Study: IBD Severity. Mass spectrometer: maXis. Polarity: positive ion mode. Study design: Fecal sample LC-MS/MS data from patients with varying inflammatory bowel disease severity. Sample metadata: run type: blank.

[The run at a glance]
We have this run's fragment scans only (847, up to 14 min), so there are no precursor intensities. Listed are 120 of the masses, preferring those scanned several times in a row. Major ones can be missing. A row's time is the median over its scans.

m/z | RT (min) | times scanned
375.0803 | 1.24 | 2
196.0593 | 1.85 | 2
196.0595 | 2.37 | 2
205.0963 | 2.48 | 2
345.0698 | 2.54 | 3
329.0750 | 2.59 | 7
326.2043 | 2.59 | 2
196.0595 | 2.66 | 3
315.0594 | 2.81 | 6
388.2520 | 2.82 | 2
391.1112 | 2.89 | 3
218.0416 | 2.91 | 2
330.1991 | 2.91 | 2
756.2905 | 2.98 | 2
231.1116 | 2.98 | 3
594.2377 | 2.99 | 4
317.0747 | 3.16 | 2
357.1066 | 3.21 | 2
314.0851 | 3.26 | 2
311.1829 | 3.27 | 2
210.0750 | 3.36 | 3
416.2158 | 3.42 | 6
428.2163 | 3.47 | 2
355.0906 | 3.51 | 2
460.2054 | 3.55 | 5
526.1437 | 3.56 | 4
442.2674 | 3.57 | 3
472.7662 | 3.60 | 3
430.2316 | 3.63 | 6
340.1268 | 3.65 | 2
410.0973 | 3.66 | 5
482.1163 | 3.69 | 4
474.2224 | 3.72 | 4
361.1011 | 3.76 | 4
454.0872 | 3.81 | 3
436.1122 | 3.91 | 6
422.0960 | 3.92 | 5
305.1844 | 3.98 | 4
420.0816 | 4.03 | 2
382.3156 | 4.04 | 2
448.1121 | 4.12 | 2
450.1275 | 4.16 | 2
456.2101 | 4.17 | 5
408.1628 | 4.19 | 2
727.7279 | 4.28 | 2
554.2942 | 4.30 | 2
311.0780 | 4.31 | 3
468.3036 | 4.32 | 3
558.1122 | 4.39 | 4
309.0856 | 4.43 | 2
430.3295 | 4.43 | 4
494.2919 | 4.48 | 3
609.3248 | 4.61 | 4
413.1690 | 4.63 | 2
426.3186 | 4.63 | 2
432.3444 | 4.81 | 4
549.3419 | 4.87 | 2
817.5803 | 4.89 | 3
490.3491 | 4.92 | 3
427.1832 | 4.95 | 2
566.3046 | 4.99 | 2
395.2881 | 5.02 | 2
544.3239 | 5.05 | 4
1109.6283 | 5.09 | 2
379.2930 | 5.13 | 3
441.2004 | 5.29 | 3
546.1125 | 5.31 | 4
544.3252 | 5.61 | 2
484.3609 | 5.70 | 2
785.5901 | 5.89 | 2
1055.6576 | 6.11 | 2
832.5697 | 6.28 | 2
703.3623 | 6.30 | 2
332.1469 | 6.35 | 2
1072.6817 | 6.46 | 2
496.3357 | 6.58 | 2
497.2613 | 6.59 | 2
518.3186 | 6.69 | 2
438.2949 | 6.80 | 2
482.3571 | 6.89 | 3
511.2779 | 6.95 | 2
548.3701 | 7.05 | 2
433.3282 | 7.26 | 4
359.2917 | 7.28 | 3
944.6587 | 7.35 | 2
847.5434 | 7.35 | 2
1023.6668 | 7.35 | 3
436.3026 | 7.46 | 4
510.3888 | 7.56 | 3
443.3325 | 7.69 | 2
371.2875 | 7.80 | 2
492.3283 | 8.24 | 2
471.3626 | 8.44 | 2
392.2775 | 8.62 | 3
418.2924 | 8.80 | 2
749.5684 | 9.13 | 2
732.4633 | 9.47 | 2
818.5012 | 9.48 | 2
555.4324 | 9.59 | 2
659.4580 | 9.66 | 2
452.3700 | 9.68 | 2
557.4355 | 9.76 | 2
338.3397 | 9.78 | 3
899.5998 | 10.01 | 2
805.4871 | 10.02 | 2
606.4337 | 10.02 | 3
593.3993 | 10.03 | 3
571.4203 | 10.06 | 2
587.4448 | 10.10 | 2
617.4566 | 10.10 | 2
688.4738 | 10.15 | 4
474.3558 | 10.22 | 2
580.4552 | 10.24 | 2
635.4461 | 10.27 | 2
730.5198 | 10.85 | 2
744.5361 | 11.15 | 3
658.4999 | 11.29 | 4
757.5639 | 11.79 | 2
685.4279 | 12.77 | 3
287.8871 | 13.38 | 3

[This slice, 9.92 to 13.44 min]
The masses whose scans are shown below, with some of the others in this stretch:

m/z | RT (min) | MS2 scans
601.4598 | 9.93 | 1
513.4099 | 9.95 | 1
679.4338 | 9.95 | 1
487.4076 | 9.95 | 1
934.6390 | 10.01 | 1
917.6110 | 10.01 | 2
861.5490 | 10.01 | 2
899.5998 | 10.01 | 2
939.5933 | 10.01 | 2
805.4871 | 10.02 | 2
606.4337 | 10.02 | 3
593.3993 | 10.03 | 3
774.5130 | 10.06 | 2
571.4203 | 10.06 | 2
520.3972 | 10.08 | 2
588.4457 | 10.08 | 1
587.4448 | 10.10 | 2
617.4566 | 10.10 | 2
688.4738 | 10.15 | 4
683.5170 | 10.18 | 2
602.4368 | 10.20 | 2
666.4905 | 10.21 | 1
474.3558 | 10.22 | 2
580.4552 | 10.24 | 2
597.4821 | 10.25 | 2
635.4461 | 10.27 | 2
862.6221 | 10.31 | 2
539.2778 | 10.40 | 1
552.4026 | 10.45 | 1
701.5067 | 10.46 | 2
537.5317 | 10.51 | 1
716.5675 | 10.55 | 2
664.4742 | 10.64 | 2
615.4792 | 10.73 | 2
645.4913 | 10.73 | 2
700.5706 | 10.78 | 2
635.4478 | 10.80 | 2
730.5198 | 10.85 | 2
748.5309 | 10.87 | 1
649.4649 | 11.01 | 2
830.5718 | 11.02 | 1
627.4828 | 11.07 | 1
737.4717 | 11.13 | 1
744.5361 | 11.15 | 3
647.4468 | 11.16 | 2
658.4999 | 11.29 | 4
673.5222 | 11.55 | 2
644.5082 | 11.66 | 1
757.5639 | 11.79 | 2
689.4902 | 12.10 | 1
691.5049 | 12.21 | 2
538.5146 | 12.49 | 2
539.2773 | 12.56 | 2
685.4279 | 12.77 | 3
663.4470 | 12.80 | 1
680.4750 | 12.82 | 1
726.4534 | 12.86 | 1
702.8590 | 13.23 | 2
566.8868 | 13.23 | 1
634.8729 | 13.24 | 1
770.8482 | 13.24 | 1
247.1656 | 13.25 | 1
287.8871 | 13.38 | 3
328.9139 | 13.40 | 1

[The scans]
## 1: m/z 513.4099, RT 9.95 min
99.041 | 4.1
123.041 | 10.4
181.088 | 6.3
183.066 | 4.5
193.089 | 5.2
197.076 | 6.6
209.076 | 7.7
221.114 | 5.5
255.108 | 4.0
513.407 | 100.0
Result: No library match. No formula scored well.

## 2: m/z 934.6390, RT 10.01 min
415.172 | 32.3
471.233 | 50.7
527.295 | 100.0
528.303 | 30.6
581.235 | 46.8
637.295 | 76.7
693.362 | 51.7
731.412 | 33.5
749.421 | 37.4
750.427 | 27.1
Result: Tentative composition C56H88NO10+.
Annotated peaks:
750.427 = C44H62O10+•
749.421 = C44H61O10+ (C12H27N lost)
693.362 = C40H53O10+
637.295 = C36H45O10+
581.235 = C32H37O10+
528.303 = C31H44O7+•
527.295 = C31H43O7+
415.172 = C23H27O7+

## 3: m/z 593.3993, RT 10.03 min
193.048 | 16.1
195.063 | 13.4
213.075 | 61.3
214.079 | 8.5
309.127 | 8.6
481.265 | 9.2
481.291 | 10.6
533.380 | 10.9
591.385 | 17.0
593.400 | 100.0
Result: [M+Na]+ of C32H58O8; best candidate, uncertain: tris(2-ethylhexyl) 2-acetyloxypropane-1,2,3-tricarboxylate, CCCCC(CC)COC(=O)CC(CC(=O)OCC(CC)CCCC)(OC(C)=O)C(=O)OCC(CC)CCCC. This scan alone may not settle the call.
Annotated peaks:
593.400 = C32H58NaO8+ precursor
533.380 = C30H54NaO6+ (C2H4O2 lost)
213.075 = C10H13O5+
193.048 = C10H9O4+
Chance of each structure for C32H58O8 [M+Na]+:
tris(2-ethylhexyl) 2-acetyloxypropane-1,2,3-tricarboxylate, CCCCC(CC)COC(=O)CC(CC(=O)OCC(CC)CCCC)(OC(C)=O)C(=O)OCC(CC)CCCC, p=0.53
CC(=O)OC(CC(=O)OCCCCCC(C)C)(CC(=O)OCCCCCC(C)C)C(=O)OCCCCCC(C)C, p=0.05
other, p=0.42

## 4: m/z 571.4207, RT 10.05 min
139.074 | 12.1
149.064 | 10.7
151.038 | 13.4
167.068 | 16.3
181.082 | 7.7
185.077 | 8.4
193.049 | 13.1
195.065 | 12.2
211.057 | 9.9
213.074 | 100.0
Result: Elutes with scan 3, and together they fit one molecule, C32H58O8, as [M+Na]+ there and [M+H]+ here. The ion is then C32H59O8+.
Annotated peaks:
213.074 = C10H13O5+
195.065 = C10H11O4+
193.049 = C10H9O4+
151.038 = C8H7O3+
139.074 = C8H11O2+

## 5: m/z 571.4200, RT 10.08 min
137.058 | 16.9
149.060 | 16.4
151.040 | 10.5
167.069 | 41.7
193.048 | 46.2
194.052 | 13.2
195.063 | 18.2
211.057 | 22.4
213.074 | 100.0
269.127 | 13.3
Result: Elutes with scan 3, and the two masses fit one molecule, C32H58O8, as [M+Na]+ there and [M+H]+ here. The ion is then C32H59O8+.
Annotated peaks:
213.074 = C10H13O5+
195.063 = C10H11O4+
193.048 = C10H9O4+
167.069 = C9H11O3+

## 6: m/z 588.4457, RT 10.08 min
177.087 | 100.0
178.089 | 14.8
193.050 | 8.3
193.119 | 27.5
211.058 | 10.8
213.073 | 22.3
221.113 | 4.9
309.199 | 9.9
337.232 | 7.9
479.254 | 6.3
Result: Appears at about the same time as scan 3, and the two masses fit one molecule, C32H58O8, as [M+Na]+ there and [M+NH4]+ here. That would make the ion C32H62NO8+.

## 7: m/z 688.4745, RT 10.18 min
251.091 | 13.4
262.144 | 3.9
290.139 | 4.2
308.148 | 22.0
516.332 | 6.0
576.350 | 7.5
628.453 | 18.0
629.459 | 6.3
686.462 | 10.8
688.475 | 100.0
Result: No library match. Tentative formulas, best first: C40H66NO8+, score 0.36. Neutral losses: C2H4O2 to 628.453.

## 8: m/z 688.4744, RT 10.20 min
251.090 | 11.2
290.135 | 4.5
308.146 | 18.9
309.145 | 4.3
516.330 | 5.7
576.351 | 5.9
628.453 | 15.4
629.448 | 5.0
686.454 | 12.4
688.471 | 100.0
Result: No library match. No formula scored well. Neutral losses: C2H4O2 to 628.453.

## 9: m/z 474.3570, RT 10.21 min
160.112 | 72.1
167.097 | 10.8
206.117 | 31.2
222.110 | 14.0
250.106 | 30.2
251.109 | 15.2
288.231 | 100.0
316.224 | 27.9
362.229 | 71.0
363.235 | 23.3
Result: Tentative composition C29H48NO4+. Class: Piperidines.
Annotated peaks:
362.229 = C21H32NO4+ (C8H16 lost)
316.224 = C20H30NO2+ (C9H18O2 lost)
288.231 = C19H30NO+ (C10H18O3 lost)
250.106 = C13H16NO4+
206.117 = C12H16NO2+
160.112 = C11H14N+

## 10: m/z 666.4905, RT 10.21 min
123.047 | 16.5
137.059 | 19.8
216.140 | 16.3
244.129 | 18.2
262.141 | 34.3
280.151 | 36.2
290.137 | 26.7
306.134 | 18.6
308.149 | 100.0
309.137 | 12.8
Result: Tentative composition C38H68NO8+.
Annotated peaks:
308.149 = C16H22NO5+
306.134 = C16H20NO5+
290.137 = C16H20NO4+
262.141 = C15H20NO3+
137.059 = C8H9O2+

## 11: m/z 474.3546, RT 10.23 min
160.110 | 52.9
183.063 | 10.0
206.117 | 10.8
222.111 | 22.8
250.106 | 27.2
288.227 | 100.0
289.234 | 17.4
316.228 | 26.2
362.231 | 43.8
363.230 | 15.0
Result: Tentative composition C29H48NO4+. Class: Piperidines.
Annotated peaks:
362.231 = C21H32NO4+ (C8H16 lost)
316.228 = C20H30NO2+ (C9H18O2 lost)
250.106 = C13H16NO4+
222.111 = C12H16NO3+
206.117 = C12H16NO2+
183.063 = C9H11O4+
160.110 = C11H14N+

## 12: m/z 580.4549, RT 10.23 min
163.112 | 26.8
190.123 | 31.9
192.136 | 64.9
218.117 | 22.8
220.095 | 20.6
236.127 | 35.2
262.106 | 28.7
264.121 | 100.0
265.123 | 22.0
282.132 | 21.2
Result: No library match. No formula scored well. Small ions: 163.112 C11H15O+.

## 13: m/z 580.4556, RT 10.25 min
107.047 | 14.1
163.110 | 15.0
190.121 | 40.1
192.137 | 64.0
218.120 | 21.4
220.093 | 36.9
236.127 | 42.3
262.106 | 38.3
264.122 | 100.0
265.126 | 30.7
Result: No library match. No formula scored well.

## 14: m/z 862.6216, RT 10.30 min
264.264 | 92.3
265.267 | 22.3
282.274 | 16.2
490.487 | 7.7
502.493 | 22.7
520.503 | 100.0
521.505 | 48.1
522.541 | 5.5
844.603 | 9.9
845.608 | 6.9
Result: The ion is C46H88NO13+. This scan alone may not settle the call.

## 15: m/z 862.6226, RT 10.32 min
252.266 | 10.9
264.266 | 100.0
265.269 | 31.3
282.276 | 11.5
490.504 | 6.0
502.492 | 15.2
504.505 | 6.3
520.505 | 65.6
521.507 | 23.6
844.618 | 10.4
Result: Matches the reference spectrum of Hex2Cer 18:1;O2/16:0: C46H87NO13, ion [M+H]+.
Annotated peaks:
520.505 = C34H66NO2+
282.276 = C18H36NO+
264.266 = C18H34N+
252.266 = C17H34N+

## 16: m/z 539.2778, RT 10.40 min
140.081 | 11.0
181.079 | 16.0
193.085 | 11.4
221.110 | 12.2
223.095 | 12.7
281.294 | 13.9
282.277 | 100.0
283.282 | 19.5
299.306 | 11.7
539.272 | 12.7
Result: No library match. No formula scored well.

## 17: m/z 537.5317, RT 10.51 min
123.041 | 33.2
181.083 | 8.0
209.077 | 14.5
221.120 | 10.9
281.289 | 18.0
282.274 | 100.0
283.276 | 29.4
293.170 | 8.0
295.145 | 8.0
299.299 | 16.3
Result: Tentative composition C34H69N2O2+. Some main peaks are unassigned, so the spectrum may be mixed.

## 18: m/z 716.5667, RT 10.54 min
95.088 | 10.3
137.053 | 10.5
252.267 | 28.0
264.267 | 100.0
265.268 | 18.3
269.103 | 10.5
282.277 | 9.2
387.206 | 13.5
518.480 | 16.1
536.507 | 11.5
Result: Probably HexCer 34:1;O3, C40H77NO9, as [M+H]+.
Annotated peaks:
518.480 = C30H64NO5+ (C10H14O4 lost)
282.277 = C18H36NO+
264.267 = C18H34N+
252.267 = C17H34N+

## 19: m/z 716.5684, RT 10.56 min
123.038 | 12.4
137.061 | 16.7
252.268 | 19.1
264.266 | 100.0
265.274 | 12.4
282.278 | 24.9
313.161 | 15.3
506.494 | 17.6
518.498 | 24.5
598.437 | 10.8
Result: A weak lead: HexCer 34:1;O3, C40H77NO9, [M+H]+. This scan alone may not settle the call.
Annotated peaks:
598.437 = C34H62O8+•
506.494 = C33H64NO2+
313.161 = C16H25O6+
282.278 = C18H36NO+
264.266 = C18H34N+
252.268 = C17H34N+

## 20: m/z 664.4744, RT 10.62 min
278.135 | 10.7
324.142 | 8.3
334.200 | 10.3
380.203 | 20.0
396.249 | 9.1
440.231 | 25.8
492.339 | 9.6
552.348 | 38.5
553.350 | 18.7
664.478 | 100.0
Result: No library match. No formula scored well.

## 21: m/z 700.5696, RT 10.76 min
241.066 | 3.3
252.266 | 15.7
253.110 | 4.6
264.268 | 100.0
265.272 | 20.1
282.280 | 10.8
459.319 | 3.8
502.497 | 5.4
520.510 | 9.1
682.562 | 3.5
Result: [M+H]+ of HexCer 18:1;O2/16:0, C40H77NO8 (rule-based lipid annotation). Double-bond positions are not determined.
Annotated peaks:
520.510 = C34H66NO2+ (C6H12O6 lost)
502.497 = C34H64NO+ (C6H14O7 lost)
282.280 = C18H36NO+
264.268 = C18H34N+
252.266 = C17H34N+

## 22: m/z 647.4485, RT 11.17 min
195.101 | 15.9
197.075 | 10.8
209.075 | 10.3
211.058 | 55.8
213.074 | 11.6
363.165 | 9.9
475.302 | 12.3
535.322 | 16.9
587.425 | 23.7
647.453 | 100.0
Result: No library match. No formula scored well. Neutral losses: C2H4O2 to 587.425.

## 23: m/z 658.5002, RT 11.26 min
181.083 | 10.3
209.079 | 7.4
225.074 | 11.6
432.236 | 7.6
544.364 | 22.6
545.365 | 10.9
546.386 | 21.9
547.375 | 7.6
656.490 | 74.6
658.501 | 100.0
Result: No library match. Tentative formulas, best first: C40H68NO6+, score 0.50.

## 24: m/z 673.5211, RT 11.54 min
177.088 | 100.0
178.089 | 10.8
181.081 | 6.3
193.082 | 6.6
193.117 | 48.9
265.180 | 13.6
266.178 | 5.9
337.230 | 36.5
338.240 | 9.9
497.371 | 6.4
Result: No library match. Tentative formulas, best first: C35H75N2NaO6P+, score 0.10.

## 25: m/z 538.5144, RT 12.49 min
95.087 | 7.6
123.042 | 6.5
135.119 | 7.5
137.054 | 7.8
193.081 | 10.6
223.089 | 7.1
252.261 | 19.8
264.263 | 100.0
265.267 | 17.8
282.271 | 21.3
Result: The ion is C34H68NO3+. Some main peaks are unassigned, so the spectrum may be mixed.

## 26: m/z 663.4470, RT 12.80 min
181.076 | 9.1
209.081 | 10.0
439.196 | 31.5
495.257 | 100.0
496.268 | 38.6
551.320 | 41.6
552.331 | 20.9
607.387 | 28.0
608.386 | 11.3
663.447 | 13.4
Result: Tentative composition C42H64O4P+. The call may need more than this one scan. Some main peaks are unassigned, so the spectrum may be mixed.

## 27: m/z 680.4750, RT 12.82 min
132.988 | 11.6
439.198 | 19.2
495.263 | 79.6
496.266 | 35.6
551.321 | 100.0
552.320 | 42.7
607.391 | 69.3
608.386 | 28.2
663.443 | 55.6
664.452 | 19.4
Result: Tentative composition C42H67NO4P+. This scan alone may not settle the call.

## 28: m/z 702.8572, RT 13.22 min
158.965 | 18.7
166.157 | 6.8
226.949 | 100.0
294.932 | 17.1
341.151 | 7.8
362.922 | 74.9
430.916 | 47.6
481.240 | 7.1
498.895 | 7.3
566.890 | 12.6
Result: Reads as salt cluster ion (C10H6O16F6Na9+).

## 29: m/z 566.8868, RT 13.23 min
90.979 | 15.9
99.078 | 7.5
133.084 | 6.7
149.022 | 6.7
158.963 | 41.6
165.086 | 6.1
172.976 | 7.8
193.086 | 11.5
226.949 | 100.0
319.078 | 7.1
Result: Reads as salt cluster ion.

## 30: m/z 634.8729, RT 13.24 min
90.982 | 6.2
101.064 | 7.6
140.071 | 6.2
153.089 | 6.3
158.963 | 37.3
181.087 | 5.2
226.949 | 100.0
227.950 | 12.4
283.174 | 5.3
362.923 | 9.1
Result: Reads as salt cluster ion.

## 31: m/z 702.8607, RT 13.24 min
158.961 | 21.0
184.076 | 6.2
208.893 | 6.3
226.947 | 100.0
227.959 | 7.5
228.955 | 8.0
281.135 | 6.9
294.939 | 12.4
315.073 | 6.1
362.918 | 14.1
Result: Reads as salt cluster ion.

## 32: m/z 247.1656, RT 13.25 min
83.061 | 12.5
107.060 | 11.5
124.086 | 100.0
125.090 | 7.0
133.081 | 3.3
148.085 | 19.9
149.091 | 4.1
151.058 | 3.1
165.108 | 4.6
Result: Tentative composition C12H19N6+.
Annotated peaks:
148.085 = C8H10N3+ (C4H9N3 lost)
124.086 = C6H10N3+ (C6H9N3 lost)
107.060 = C6H7N2+ (C6H12N4 lost)
83.061 = C4H7N2+ (C8H12N4 lost)

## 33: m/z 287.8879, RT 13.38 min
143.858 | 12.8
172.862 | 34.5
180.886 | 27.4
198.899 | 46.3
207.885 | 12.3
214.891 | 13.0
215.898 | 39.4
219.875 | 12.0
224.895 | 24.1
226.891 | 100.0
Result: Tentative composition C4H5Cl2KNO5S+.
Annotated peaks:
226.891 = C3H2Cl2KO5+ (CH3NS lost)
214.891 = C2H2Cl2KO5+ (C2H3NS lost)
180.886 = C2Cl2KO3+ (C2H5NO2S lost)
172.862 = Cl2KO2S+ (C4H5NO3 lost)

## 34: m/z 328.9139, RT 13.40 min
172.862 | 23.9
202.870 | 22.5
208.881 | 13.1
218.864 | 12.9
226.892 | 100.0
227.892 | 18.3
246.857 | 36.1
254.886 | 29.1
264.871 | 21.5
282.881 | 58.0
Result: Reads as inorganic or metal-containing ion.

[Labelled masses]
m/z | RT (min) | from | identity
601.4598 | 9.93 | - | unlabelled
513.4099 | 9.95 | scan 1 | unlabelled
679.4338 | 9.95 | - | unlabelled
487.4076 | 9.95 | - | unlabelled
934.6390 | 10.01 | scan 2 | tentatively C56H88NO10+
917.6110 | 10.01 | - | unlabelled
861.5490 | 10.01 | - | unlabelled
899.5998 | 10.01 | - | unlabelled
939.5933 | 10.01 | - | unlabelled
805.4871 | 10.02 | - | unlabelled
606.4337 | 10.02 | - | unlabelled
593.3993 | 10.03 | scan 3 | tentatively tris(2-ethylhexyl) 2-acetyloxypropane-1,2,3-tricarboxylate, C32H58O8 [M+Na]+, usually a lab contaminant
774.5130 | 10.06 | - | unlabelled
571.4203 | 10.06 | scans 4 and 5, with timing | probably [M+H]+ of the molecule that gives 593.3993 (C32H58O8), usually a lab contaminant
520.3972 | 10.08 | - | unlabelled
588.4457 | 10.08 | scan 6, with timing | probably [M+NH4]+ of the molecule that gives 593.3993 (C32H58O8), usually a lab contaminant
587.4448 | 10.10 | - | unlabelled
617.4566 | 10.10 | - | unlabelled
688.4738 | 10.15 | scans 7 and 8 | unlabelled
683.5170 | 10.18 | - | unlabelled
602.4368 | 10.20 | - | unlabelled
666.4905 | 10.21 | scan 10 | tentatively C38H68NO8+
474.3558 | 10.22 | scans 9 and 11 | tentatively C29H48NO4+
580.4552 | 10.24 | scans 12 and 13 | unlabelled
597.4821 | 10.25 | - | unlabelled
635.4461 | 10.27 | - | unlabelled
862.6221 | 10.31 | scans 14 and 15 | putatively Hex2Cer 18:1;O2/16:0, C46H87NO13 [M+H]+
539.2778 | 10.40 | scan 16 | unlabelled
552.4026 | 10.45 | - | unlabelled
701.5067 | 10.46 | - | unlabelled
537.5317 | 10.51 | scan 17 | tentatively C34H69N2O2+ (the spectrum may be mixed)
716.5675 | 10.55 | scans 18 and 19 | likely HexCer 34:1;O3, C40H77NO9 [M+H]+
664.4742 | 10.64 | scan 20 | unlabelled
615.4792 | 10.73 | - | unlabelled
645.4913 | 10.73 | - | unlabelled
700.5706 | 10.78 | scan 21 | HexCer 18:1;O2/16:0, C40H77NO8 [M+H]+
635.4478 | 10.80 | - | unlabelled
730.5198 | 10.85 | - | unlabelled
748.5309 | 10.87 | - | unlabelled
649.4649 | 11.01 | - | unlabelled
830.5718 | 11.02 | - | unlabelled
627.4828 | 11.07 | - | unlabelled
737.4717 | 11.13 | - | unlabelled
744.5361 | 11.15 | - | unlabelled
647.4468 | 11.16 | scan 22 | unlabelled
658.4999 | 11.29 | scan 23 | unlabelled
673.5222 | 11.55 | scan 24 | unlabelled
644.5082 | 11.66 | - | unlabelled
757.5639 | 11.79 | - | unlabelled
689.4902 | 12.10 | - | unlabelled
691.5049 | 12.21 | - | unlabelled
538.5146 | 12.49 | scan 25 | probably C34H68NO3+ (the spectrum may be mixed)
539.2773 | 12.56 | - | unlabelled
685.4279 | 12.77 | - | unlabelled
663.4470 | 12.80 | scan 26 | tentatively C42H64O4P+ (the spectrum may be mixed)
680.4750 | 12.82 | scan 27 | tentatively C42H67NO4P+
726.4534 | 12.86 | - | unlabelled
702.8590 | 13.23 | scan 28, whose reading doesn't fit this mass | unlabelled
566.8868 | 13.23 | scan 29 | probably a salt cluster ion
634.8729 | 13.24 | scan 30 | probably a salt cluster ion
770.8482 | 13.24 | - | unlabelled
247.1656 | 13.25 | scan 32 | tentatively C12H19N6+
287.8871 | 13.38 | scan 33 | tentatively C4H5Cl2KNO5S+
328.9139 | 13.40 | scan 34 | probably an inorganic or metal-containing ion

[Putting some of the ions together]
- At 10.03 min, 3 masses probably come from one molecule, tentatively tris(2-ethylhexyl) 2-acetyloxypropane-1,2,3-tricarboxylate (C32H58O8), usually a lab contaminant: 593.3993 [M+Na]+, 571.4203 [M+H]+ and 588.4457 [M+NH4]+.